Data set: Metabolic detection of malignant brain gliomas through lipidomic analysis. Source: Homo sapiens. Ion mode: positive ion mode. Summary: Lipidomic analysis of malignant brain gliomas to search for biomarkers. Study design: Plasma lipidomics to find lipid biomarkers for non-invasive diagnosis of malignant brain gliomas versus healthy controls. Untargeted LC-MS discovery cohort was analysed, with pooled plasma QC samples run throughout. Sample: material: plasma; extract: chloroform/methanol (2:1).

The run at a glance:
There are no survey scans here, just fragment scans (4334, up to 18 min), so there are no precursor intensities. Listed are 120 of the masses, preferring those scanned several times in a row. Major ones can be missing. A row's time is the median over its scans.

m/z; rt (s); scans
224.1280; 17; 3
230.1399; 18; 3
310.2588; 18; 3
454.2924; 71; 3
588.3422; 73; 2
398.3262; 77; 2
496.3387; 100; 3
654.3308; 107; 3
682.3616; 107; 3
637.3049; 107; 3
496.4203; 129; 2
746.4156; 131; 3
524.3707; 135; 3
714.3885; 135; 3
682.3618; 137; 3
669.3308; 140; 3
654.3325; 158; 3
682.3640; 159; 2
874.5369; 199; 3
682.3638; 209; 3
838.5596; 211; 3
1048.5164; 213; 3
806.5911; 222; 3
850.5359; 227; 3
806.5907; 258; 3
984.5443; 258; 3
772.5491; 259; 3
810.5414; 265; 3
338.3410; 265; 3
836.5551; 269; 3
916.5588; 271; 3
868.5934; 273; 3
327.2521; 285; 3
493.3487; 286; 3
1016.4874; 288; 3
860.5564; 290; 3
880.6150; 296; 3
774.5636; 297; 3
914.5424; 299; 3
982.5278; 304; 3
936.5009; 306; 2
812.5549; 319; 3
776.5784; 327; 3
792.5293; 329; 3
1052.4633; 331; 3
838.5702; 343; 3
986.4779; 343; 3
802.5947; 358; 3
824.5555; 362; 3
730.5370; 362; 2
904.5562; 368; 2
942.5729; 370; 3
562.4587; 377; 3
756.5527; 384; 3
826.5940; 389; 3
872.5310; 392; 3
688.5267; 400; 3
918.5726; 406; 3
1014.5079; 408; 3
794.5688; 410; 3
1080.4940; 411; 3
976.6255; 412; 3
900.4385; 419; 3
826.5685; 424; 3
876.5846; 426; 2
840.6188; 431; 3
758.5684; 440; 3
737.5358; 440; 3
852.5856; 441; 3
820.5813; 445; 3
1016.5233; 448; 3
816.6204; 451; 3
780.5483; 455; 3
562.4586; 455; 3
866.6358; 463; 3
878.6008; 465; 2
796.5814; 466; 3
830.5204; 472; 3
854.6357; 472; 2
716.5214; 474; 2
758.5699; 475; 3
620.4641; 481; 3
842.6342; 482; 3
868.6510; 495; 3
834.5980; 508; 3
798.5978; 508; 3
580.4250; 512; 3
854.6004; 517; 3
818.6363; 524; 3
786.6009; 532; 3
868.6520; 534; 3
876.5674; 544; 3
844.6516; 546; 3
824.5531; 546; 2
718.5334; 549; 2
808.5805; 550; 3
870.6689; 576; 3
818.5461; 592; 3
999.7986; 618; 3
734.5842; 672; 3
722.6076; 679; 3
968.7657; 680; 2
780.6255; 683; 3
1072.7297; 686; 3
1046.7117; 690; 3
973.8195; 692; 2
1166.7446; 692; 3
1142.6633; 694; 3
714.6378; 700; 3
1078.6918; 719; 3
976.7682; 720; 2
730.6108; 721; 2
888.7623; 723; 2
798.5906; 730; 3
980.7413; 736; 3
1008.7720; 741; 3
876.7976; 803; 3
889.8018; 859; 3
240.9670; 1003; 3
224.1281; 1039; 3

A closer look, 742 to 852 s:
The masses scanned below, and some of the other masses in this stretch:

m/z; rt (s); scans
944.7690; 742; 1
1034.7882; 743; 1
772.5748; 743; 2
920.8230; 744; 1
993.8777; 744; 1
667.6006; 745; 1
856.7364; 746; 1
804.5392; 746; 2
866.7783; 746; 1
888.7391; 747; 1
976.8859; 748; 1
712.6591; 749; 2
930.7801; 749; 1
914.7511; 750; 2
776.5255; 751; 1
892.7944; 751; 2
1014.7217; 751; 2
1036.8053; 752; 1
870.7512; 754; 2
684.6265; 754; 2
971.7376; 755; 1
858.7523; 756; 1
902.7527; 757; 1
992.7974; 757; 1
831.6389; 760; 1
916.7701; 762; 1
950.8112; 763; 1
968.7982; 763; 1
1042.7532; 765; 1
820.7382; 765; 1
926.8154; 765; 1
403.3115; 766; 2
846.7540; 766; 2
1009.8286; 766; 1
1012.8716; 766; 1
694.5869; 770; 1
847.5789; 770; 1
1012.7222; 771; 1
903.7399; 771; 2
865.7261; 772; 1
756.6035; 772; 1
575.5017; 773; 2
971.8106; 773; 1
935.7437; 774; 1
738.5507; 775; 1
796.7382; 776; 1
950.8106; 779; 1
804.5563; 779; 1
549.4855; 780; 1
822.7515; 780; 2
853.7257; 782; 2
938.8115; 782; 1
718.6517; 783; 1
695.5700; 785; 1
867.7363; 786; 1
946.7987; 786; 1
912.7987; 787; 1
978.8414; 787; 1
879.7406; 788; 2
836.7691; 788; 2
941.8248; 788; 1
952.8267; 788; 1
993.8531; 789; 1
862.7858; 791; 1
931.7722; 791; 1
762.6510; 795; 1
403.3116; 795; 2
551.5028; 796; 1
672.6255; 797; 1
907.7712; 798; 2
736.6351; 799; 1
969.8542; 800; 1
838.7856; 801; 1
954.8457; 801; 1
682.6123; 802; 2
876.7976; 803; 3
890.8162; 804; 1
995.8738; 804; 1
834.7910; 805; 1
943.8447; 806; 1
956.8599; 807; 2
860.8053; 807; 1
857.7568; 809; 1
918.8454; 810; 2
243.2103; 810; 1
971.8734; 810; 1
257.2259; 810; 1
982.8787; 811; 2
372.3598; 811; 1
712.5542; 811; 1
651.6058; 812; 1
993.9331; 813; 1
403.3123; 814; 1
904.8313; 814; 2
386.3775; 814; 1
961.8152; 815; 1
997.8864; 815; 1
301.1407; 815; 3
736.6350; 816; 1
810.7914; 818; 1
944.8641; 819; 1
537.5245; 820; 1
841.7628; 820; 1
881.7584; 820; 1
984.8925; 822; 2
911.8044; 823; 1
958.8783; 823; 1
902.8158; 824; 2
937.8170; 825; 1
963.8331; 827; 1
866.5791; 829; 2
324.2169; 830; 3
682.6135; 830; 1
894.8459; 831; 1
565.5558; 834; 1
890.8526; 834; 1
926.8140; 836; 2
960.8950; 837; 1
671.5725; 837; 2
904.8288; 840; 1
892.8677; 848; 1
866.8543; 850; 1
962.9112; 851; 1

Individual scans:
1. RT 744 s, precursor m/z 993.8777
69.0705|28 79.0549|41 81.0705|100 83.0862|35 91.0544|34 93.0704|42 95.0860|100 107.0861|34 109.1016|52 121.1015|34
Fragments with one fitting formula: 121.1015 C9H13+, 109.1016 C8H13+, 107.0861 C8H11+, 95.0860 C7H11+, 93.0704 C7H9+, 91.0544 C7H7+, 83.0862 C6H11+, 81.0705 C6H9+, 79.0549 C6H7+, 69.0705 C5H9+. Often a marker: 91.0544 (benzyl or tropylium); isomers are possible.

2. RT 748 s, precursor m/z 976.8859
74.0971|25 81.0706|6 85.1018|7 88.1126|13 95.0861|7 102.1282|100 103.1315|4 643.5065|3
Fragments with one fitting formula: 102.1282 C6H16N+, 95.0861 C7H11+, 88.1126 C5H14N+, 85.1018 C6H13+, 81.0706 C6H9+, 74.0971 C4H12N+.

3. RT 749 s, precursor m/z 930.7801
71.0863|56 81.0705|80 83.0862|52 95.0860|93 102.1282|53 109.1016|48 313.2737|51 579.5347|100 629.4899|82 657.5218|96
Fragments with one fitting formula: 109.1016 C8H13+, 102.1282 C6H16N+, 95.0860 C7H11+, 83.0862 C6H11+, 81.0705 C6H9+, 71.0863 C5H11+.

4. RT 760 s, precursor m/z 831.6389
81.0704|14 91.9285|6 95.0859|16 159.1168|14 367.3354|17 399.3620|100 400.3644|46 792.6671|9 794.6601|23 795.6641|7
Fragments with one fitting formula: 159.1168 C12H15+, 95.0859 C7H11+, 81.0704 C6H9+.

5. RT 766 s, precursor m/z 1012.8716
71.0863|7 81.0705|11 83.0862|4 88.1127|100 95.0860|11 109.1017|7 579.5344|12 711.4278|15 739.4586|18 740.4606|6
Fragments with one fitting formula: 109.1017 C8H13+, 95.0860 C7H11+, 88.1127 C5H14N+, 81.0705 C6H9+, 71.0863 C5H11+.

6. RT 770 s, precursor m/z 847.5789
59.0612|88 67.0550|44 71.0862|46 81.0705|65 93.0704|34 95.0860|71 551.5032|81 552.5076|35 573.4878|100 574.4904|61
Fragments with one fitting formula: 95.0860 C7H11+, 93.0704 C7H9+, 81.0705 C6H9+, 71.0862 C5H11+, 67.0550 C5H7+, 59.0612 C2H7N2+.

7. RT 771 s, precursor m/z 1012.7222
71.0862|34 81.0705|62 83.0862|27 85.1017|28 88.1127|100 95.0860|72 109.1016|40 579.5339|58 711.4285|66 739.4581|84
Fragments with one fitting formula: 109.1016 C8H13+, 95.0860 C7H11+, 88.1127 C5H14N+, 85.1017 C6H13+, 83.0862 C6H11+, 81.0705 C6H9+, 71.0862 C5H11+.

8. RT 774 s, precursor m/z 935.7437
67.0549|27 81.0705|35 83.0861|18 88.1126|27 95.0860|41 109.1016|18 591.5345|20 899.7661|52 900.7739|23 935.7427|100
Fragments with one fitting formula: 109.1016 C8H13+, 95.0860 C7H11+, 88.1126 C5H14N+, 83.0861 C6H11+, 81.0705 C6H9+, 67.0549 C5H7+.

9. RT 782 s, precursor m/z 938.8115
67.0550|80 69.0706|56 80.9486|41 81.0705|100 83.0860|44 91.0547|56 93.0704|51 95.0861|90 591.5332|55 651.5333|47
Ion formula C60H108NO6+; adduct and structure open. Estimated probability 0.93. Class: Glycerolipids.
Peaks: 67.0550 C5H7+; 69.0706 C5H9+; 81.0705 C6H9+; 83.0860 C6H11+; 91.0547 C7H7+; 93.0704 C7H9+; 95.0861 C7H11+; 591.5332 C38H71O4+; 651.5333 C43H71O4+

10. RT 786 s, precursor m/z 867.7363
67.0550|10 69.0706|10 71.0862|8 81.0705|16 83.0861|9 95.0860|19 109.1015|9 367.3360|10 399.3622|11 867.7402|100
C54H100NaO6+; most likely C54H100O6 as [M+Na]+. No structure assigned. Estimated probability 0.84. Class: Glycerolipids.
Peaks: 67.0550 C5H7+; 69.0706 C5H9+; 71.0862 C5H11+; 81.0705 C6H9+; 83.0861 C6H11+; 95.0860 C7H11+; 109.1015 C8H13+; 867.7402 precursor

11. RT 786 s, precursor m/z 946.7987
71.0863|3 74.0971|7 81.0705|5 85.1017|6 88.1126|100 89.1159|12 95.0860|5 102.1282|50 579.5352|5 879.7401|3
Fragments with one fitting formula: 102.1282 C6H16N+, 95.0860 C7H11+, 88.1126 C5H14N+, 85.1017 C6H13+, 74.0971 C4H12N+.

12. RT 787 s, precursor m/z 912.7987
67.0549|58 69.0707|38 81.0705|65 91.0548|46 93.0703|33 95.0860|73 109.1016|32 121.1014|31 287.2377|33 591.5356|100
triacylglycerol; TG 55:5; C58H102O6; [M+NH4]+.
Peaks: 67.0549 C5H7+; 69.0707 C5H9+; 81.0705 C6H9+; 91.0548 C7H7+; 93.0703 C7H9+; 95.0860 C7H11+; 109.1016 C8H13+; 121.1014 C9H13+; 287.2377 C20H31O+; 591.5356 C38H71O4+

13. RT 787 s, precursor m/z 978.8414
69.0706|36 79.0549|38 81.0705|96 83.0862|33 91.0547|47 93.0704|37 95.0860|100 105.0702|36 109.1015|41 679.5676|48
Ion formula probably C63H112NO6+. Estimated probability 0.78.
Peaks: 69.0706 C5H9+; 79.0549 C6H7+; 81.0705 C6H9+; 83.0862 C6H11+; 91.0547 C7H7+; 93.0704 C7H9+; 95.0860 C7H11+; 105.0702 C8H9+; 109.1015 C8H13+; 679.5676 C45H75O4+

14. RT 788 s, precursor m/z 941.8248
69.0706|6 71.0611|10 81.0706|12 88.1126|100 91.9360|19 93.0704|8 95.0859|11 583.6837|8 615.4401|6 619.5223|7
Ion formula C59H109N2O6+; adduct and structure open. This ion alone may not settle the call. Estimated probability 0.92.
Peaks: 69.0706 C5H9+; 71.0611 C3H7N2+; 81.0706 C6H9+; 88.1126 C5H14N+; 93.0704 C7H9+; 95.0859 C7H11+

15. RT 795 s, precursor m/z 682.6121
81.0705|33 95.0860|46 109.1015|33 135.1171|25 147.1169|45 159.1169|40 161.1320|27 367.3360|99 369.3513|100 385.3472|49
C45H80NO3+; most likely C45H76O3 as [M+NH4]+. No structure assigned. Estimated probability 0.92. Class: Steroids and steroid derivatives.
Peaks: 81.0705 C6H9+; 95.0860 C7H11+; 109.1015 C8H13+; 135.1171 C10H15+; 147.1169 C11H15+; 159.1169 C12H15+; 161.1320 C12H17+; 367.3360 C27H43+; 369.3513 C27H45+; 385.3472 C27H45O+

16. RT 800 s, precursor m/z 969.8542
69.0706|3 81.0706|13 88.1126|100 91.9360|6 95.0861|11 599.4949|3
Ion formula C61H113N2O6+; adduct and structure open. This ion alone may not settle the call. Estimated probability 0.93.
Peaks: 81.0706 C6H9+; 88.1126 C5H14N+; 95.0861 C7H11+

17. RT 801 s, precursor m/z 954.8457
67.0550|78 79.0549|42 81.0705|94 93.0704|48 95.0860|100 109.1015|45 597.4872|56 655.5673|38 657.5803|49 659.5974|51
[M+NH4]+ of TG 58:5, C61H108O6 (rule-based lipid annotation).
Peaks: 67.0550 C5H7+; 79.0549 C6H7+; 81.0705 C6H9+; 93.0704 C7H9+; 95.0860 C7H11+; 109.1015 C8H13+; 597.4872 C39H65O4+; 655.5673 C43H75O4+; 657.5803 C43H77O4+; 659.5974 C43H79O4+

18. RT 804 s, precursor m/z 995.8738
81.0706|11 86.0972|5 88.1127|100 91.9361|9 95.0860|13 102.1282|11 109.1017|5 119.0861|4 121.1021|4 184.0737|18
Ion formula C63H115N2O6+; adduct and structure open. This ion alone may not settle the call. Estimated probability 0.96.
Peaks: 81.0706 C6H9+; 86.0972 C5H12N+; 88.1127 C5H14N+; 95.0860 C7H11+; 102.1282 C6H16N+; 109.1017 C8H13+

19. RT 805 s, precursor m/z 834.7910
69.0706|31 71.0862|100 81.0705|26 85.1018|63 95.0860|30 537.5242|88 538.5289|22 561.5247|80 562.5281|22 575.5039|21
C53H104NO5+; most likely C53H100O5 as [M+NH4]+. No structure assigned. Estimated probability 0.99. Class: Glycerolipids.
Peaks: 69.0706 C5H9+; 71.0862 C5H11+; 81.0705 C6H9+; 85.1018 C6H13+; 95.0860 C7H11+; 537.5242 C35H69O3+; 561.5247 C37H69O3+

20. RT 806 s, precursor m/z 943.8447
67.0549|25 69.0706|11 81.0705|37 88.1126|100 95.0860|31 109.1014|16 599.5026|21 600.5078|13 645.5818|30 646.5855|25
Ion formula C59H111N2O6+; adduct and structure open. This ion alone may not settle the call. Estimated probability 0.95.
Peaks: 67.0549 C5H7+; 69.0706 C5H9+; 81.0705 C6H9+; 88.1126 C5H14N+; 95.0860 C7H11+; 109.1014 C8H13+

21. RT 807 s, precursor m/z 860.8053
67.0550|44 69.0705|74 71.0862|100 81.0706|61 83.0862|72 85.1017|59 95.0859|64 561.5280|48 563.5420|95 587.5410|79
Ion formula C55H106NO5+; adduct and structure open. Estimated probability 0.99. Class: Glycerolipids.
Peaks: 67.0550 C5H7+; 69.0705 C5H9+; 71.0862 C5H11+; 81.0706 C6H9+; 83.0862 C6H11+; 85.1017 C6H13+; 95.0859 C7H11+; 561.5280 C37H69O3+; 563.5420 C37H71O3+; 587.5410 C39H71O3+

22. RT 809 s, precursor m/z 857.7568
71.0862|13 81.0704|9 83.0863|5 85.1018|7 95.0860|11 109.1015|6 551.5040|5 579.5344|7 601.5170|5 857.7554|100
Ion formula probably C53H102NaO6+.
Peaks: 71.0862 C5H11+; 81.0704 C6H9+; 83.0863 C6H11+; 85.1018 C6H13+; 95.0860 C7H11+; 109.1015 C8H13+; 601.5170 C37H70NaO4+; 857.7554 precursor

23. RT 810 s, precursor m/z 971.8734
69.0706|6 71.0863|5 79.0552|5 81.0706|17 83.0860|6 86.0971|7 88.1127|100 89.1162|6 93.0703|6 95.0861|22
Ion formula C61H115N2O6+; adduct and structure open. This ion alone may not settle the call. Estimated probability 0.95.
Peaks: 69.0706 C5H9+; 71.0863 C5H11+; 79.0552 C6H7+; 81.0706 C6H9+; 83.0860 C6H11+; 86.0971 C5H12N+; 88.1127 C5H14N+; 93.0703 C7H9+; 95.0861 C7H11+

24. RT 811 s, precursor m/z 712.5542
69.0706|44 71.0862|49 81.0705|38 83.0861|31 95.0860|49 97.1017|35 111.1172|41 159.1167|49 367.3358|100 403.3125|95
Fragments with one fitting formula: 159.1167 C12H15+, 111.1172 C8H15+, 97.1017 C7H13+, 95.0860 C7H11+, 83.0861 C6H11+, 81.0705 C6H9+, 71.0862 C5H11+, 69.0706 C5H9+.

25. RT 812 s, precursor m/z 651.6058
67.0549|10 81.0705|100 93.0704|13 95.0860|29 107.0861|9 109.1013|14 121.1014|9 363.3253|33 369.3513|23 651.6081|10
Tentatively the lipid CE 18:1 (C45H78O2, [M+H]+). Estimated probability 0.58.
Peaks: 67.0549 C5H7+; 81.0705 C6H9+; 93.0704 C7H9+; 95.0860 C7H11+; 107.0861 C8H11+; 109.1013 C8H13+; 121.1014 C9H13+; 363.3253 C24H43O2+; 369.3513 C27H45+; 651.6081 precursor

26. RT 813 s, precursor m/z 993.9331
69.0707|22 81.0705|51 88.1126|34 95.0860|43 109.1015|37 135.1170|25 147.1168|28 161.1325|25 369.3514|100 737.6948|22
Fragments with one fitting formula: 161.1325 C12H17+, 147.1168 C11H15+, 135.1170 C10H15+, 109.1015 C8H13+, 95.0860 C7H11+, 88.1126 C5H14N+, 81.0705 C6H9+, 69.0707 C5H9+.

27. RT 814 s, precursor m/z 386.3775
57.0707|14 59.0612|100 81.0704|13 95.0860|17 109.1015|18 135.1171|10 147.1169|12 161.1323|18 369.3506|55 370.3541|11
Ion formula C27H48N+; adduct and structure open. Estimated probability 1.00. Class: Steroids and steroid derivatives.
Peaks: 57.0707 C4H9+; 81.0704 C6H9+; 95.0860 C7H11+; 109.1015 C8H13+; 135.1171 C10H15+; 147.1169 C11H15+; 161.1323 C12H17+; 369.3506 C27H45+ (loss of NH3)

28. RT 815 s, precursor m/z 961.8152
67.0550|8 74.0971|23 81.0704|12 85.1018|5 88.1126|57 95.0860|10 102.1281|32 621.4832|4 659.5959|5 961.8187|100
Ion formula C61H110NaO6+; adduct and structure open.

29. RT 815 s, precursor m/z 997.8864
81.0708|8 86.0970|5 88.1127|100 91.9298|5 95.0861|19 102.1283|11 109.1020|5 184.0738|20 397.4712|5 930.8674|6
Ion formula probably C63H117N2O6+. This ion alone may not settle the call. Estimated probability 0.86.
Peaks: 81.0708 C6H9+; 86.0970 C5H12N+; 88.1127 C5H14N+; 95.0861 C7H11+; 102.1283 C6H16N+; 109.1020 C8H13+

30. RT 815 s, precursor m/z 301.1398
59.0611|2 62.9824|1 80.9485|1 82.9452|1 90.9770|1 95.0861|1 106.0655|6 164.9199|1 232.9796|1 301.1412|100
Ion formula probably C16H22NaO4+. A better scan would help confirm this.

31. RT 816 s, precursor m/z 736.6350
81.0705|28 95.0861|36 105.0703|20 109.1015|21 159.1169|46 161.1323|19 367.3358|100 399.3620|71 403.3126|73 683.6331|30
Fragments with one fitting formula: 161.1323 C12H17+, 159.1169 C12H15+, 109.1015 C8H13+, 105.0703 C8H9+, 95.0861 C7H11+, 81.0705 C6H9+.

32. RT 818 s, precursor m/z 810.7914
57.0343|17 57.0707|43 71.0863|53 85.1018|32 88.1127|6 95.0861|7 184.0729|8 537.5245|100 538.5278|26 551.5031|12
C51H104NO5+; most likely C51H100O5 as [M+NH4]+. No structure assigned. Estimated probability 0.86. Class: Glycerolipids.
Peaks: 57.0343 C3H5O+; 57.0707 C4H9+; 71.0863 C5H11+; 85.1018 C6H13+; 95.0861 C7H11+; 537.5245 C35H69O3+

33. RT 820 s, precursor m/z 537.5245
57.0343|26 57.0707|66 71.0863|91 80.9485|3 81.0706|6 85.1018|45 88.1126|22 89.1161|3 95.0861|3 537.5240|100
Ion formula probably C35H69O3+. Estimated probability 0.60.
Peaks: 57.0343 C3H5O+; 57.0707 C4H9+; 71.0863 C5H11+; 81.0706 C6H9+; 85.1018 C6H13+; 537.5240 precursor

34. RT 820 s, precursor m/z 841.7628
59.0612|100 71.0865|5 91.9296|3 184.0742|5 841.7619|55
Ion formula C53H102NaO5+; adduct and structure open. This ion alone may not settle the call. Much of the strong signal is not assigned to this ion.

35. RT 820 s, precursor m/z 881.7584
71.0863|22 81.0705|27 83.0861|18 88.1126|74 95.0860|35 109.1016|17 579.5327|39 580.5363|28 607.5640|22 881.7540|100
Ion formula probably C55H102NaO6+. Estimated probability 0.78. Class: Glycerolipids. A better scan would help confirm this.
Peaks: 71.0863 C5H11+; 81.0705 C6H9+; 83.0861 C6H11+; 95.0860 C7H11+; 109.1016 C8H13+; 881.7540 precursor

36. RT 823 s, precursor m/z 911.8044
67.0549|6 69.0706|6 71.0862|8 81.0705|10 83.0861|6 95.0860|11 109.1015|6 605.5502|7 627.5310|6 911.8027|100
C57H108NaO6+; most likely C57H108O6 as [M+Na]+. No structure assigned. Estimated probability 0.76. Class: Glycerolipids.
Peaks: 67.0549 C5H7+; 69.0706 C5H9+; 71.0862 C5H11+; 81.0705 C6H9+; 83.0861 C6H11+; 95.0860 C7H11+; 109.1015 C8H13+; 627.5310 C39H72NaO4+; 911.8027 precursor

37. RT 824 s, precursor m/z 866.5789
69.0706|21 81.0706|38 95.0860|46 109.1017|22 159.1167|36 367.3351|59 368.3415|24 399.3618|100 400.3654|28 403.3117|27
Fragments with one fitting formula: 159.1167 C12H15+, 109.1017 C8H13+, 95.0860 C7H11+, 81.0706 C6H9+, 69.0706 C5H9+.

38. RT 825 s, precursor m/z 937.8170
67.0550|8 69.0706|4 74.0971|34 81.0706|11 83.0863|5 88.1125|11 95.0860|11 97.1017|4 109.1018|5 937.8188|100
Ion formula probably C59H110NaO6+. A better scan would help confirm this. Estimated probability 0.78.
Peaks: 67.0550 C5H7+; 69.0706 C5H9+; 81.0706 C6H9+; 83.0863 C6H11+; 95.0860 C7H11+; 97.1017 C7H13+; 109.1018 C8H13+; 937.8188 precursor

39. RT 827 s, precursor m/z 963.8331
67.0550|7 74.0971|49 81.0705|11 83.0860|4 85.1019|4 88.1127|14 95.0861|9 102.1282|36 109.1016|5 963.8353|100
Ion formula C61H112NaO6+; adduct and structure open. This ion alone may not settle the call.

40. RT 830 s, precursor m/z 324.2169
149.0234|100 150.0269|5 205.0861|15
Tentatively 2-O-(3-methylbutyl) 1-O-pentyl benzene-1,2-dicarboxylate, CCCCCOC(=O)c1ccccc1C(=O)OCCC(C)C or a related isomer (C18H26O4, [M+NH4]+). Estimated probability 0.51. Class: Benzene and substituted derivatives.
Peaks: 149.0234 C8H5O3+

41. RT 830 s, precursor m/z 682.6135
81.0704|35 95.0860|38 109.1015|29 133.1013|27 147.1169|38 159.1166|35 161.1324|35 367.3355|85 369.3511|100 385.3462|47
C45H80NO3+; most likely C45H76O3 as [M+NH4]+. No structure assigned. Estimated probability 0.98. Class: Steroids and steroid derivatives.
Peaks: 81.0704 C6H9+; 95.0860 C7H11+; 109.1015 C8H13+; 133.1013 C10H13+; 147.1169 C11H15+; 159.1166 C12H15+; 161.1324 C12H17+; 367.3355 C27H43+; 369.3511 C27H45+; 385.3462 C27H45O+

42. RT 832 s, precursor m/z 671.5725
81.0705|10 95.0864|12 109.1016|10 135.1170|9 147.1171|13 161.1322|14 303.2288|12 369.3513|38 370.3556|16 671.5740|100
Tentatively the lipid CE 18:2 (C45H76O2, [M+Na]+). A better scan would help confirm this. Estimated probability 0.51.
Peaks: 81.0705 C6H9+; 95.0864 C7H11+; 109.1016 C8H13+; 135.1170 C10H15+; 147.1171 C11H15+; 161.1322 C12H17+; 303.2288 C18H32NaO2+; 671.5740 precursor

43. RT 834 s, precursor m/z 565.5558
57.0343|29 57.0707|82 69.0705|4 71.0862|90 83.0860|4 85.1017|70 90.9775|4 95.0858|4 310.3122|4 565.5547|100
Formula candidates: C37H73O3+, score 0.85. If right, neutral C37H72O3, [M+H]+. Assuming C37H73O3+: fragment formulas: 95.0858 C7H11+, 85.1017 C6H13+, 83.0860 C6H11+, 71.0862 C5H11+, 69.0705 C5H9+, 57.0707 C4H9+, 57.0343 C3H5O+.

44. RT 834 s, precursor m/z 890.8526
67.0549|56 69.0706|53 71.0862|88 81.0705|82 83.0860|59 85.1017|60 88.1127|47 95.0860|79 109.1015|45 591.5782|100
Ion formula probably C57H112NO5+. Estimated probability 0.89. Class: Glycerolipids.
Peaks: 67.0549 C5H7+; 69.0706 C5H9+; 71.0862 C5H11+; 81.0705 C6H9+; 83.0860 C6H11+; 85.1017 C6H13+; 95.0860 C7H11+; 109.1015 C8H13+

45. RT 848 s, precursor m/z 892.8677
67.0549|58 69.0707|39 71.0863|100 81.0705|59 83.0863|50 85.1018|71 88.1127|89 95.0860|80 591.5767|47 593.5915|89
Ion formula probably C57H114NO5+. Estimated probability 0.74. Class: Glycerolipids.
Peaks: 67.0549 C5H7+; 69.0707 C5H9+; 71.0863 C5H11+; 81.0705 C6H9+; 83.0863 C6H11+; 85.1018 C6H13+; 95.0860 C7H11+; 591.5767 C39H75O3+; 593.5915 C39H77O3+

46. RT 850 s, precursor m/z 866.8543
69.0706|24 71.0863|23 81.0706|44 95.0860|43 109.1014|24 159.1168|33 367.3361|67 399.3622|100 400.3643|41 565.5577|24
Ion formula probably C55H112NO5+.
Peaks: 69.0706 C5H9+; 71.0863 C5H11+; 81.0706 C6H9+; 95.0860 C7H11+; 109.1014 C8H13+; 159.1168 C12H15+; 367.3361 C27H43+; 399.3622 C28H47O+; 565.5577 C37H73O3+

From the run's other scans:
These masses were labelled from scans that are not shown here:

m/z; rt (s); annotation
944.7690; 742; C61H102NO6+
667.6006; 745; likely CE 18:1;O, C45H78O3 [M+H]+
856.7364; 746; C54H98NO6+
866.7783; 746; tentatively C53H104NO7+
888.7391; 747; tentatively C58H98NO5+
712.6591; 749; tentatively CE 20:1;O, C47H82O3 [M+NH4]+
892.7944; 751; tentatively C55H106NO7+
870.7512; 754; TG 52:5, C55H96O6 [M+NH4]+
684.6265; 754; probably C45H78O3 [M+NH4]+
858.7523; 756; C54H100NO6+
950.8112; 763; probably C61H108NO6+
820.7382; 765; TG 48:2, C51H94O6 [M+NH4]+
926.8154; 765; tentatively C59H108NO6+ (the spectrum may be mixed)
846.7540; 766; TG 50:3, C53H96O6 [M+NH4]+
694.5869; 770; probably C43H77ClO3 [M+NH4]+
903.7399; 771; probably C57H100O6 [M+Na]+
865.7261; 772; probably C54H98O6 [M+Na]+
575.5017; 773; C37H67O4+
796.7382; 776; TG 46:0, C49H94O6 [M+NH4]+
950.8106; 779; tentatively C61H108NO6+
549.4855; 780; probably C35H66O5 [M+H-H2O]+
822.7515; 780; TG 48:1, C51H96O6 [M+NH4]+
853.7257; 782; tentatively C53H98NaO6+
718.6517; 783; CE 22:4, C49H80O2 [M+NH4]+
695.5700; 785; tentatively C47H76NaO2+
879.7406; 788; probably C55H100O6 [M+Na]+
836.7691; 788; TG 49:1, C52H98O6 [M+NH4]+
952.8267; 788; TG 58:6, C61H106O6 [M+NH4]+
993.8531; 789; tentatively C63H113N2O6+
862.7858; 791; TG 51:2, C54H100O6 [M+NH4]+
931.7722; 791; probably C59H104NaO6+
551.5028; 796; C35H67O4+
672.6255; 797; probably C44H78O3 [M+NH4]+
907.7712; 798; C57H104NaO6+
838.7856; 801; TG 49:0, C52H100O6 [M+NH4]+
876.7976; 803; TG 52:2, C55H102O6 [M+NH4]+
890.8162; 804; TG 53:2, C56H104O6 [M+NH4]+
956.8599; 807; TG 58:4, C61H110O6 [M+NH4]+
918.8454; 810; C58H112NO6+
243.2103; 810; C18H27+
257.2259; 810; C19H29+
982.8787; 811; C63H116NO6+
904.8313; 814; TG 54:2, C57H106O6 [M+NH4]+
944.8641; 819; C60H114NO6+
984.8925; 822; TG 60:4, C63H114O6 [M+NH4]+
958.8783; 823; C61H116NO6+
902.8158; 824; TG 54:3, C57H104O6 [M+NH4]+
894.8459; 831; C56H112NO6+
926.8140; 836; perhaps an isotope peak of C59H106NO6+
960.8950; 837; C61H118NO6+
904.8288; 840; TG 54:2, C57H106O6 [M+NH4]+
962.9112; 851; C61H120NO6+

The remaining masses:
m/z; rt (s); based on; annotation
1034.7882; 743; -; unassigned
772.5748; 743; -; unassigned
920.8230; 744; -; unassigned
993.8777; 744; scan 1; unassigned
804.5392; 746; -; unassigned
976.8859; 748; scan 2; unassigned
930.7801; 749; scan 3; unassigned
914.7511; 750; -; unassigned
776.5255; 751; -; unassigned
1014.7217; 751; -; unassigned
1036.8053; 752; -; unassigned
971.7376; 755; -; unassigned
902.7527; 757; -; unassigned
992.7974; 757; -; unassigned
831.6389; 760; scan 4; unassigned
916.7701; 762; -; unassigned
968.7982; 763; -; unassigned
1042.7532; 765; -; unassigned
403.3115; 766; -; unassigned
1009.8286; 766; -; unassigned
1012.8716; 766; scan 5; unassigned
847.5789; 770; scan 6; unassigned
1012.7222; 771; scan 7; unassigned
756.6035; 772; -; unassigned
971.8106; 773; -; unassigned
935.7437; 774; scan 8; unassigned
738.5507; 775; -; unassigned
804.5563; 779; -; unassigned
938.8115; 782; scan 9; C60H108NO6+
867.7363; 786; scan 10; probably C54H100O6 [M+Na]+
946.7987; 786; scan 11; unassigned
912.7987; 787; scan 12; TG 55:5, C58H102O6 [M+NH4]+
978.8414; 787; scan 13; tentatively C63H112NO6+
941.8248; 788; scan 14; probably C59H109N2O6+
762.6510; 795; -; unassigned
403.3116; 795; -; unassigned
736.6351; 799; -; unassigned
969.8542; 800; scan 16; probably C61H113N2O6+
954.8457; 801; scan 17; TG 58:5, C61H108O6 [M+NH4]+
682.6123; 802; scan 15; probably C45H76O3 [M+NH4]+
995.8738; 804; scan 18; probably C63H115N2O6+
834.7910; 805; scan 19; probably C53H100O5 [M+NH4]+
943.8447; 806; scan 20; probably C59H111N2O6+
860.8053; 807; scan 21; C55H106NO5+
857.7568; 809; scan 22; tentatively C53H102NaO6+
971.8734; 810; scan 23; probably C61H115N2O6+
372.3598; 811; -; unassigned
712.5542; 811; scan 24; unassigned
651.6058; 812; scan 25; tentatively CE 18:1, C45H78O2 [M+H]+
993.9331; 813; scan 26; unassigned
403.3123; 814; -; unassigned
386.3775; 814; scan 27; C27H48N+
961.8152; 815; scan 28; probably C61H110NaO6+
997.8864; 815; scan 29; tentatively C63H117N2O6+
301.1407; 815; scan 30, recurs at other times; tentatively C16H22NaO4+ (perhaps background, or a peak's tail)
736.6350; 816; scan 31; unassigned
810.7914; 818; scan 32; probably C51H100O5 [M+NH4]+
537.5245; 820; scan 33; tentatively C35H69O3+
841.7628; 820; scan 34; probably C53H102NaO5+ (the spectrum may be mixed)
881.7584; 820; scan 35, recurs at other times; tentatively C55H102NaO6+ (perhaps background, or a peak's tail)
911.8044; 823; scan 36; probably C57H108O6 [M+Na]+
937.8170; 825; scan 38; tentatively C59H110NaO6+
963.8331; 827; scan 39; probably C61H112NaO6+
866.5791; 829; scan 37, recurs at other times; unassigned (perhaps background, or a peak's tail)
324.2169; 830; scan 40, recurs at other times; tentatively 2-O-(3-methylbutyl) 1-O-pentyl benzene-1,2-dicarboxylate or an isomer, C18H26O4 [M+NH4]+, usually a lab contaminant (perhaps background, or a peak's tail)
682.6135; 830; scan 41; probably C45H76O3 [M+NH4]+
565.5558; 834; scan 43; unassigned
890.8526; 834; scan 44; tentatively C57H112NO5+
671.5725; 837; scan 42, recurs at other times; tentatively CE 18:2, C45H76O2 [M+Na]+ (perhaps background, or a peak's tail)
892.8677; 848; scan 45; tentatively C57H114NO5+
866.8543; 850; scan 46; tentatively C55H112NO5+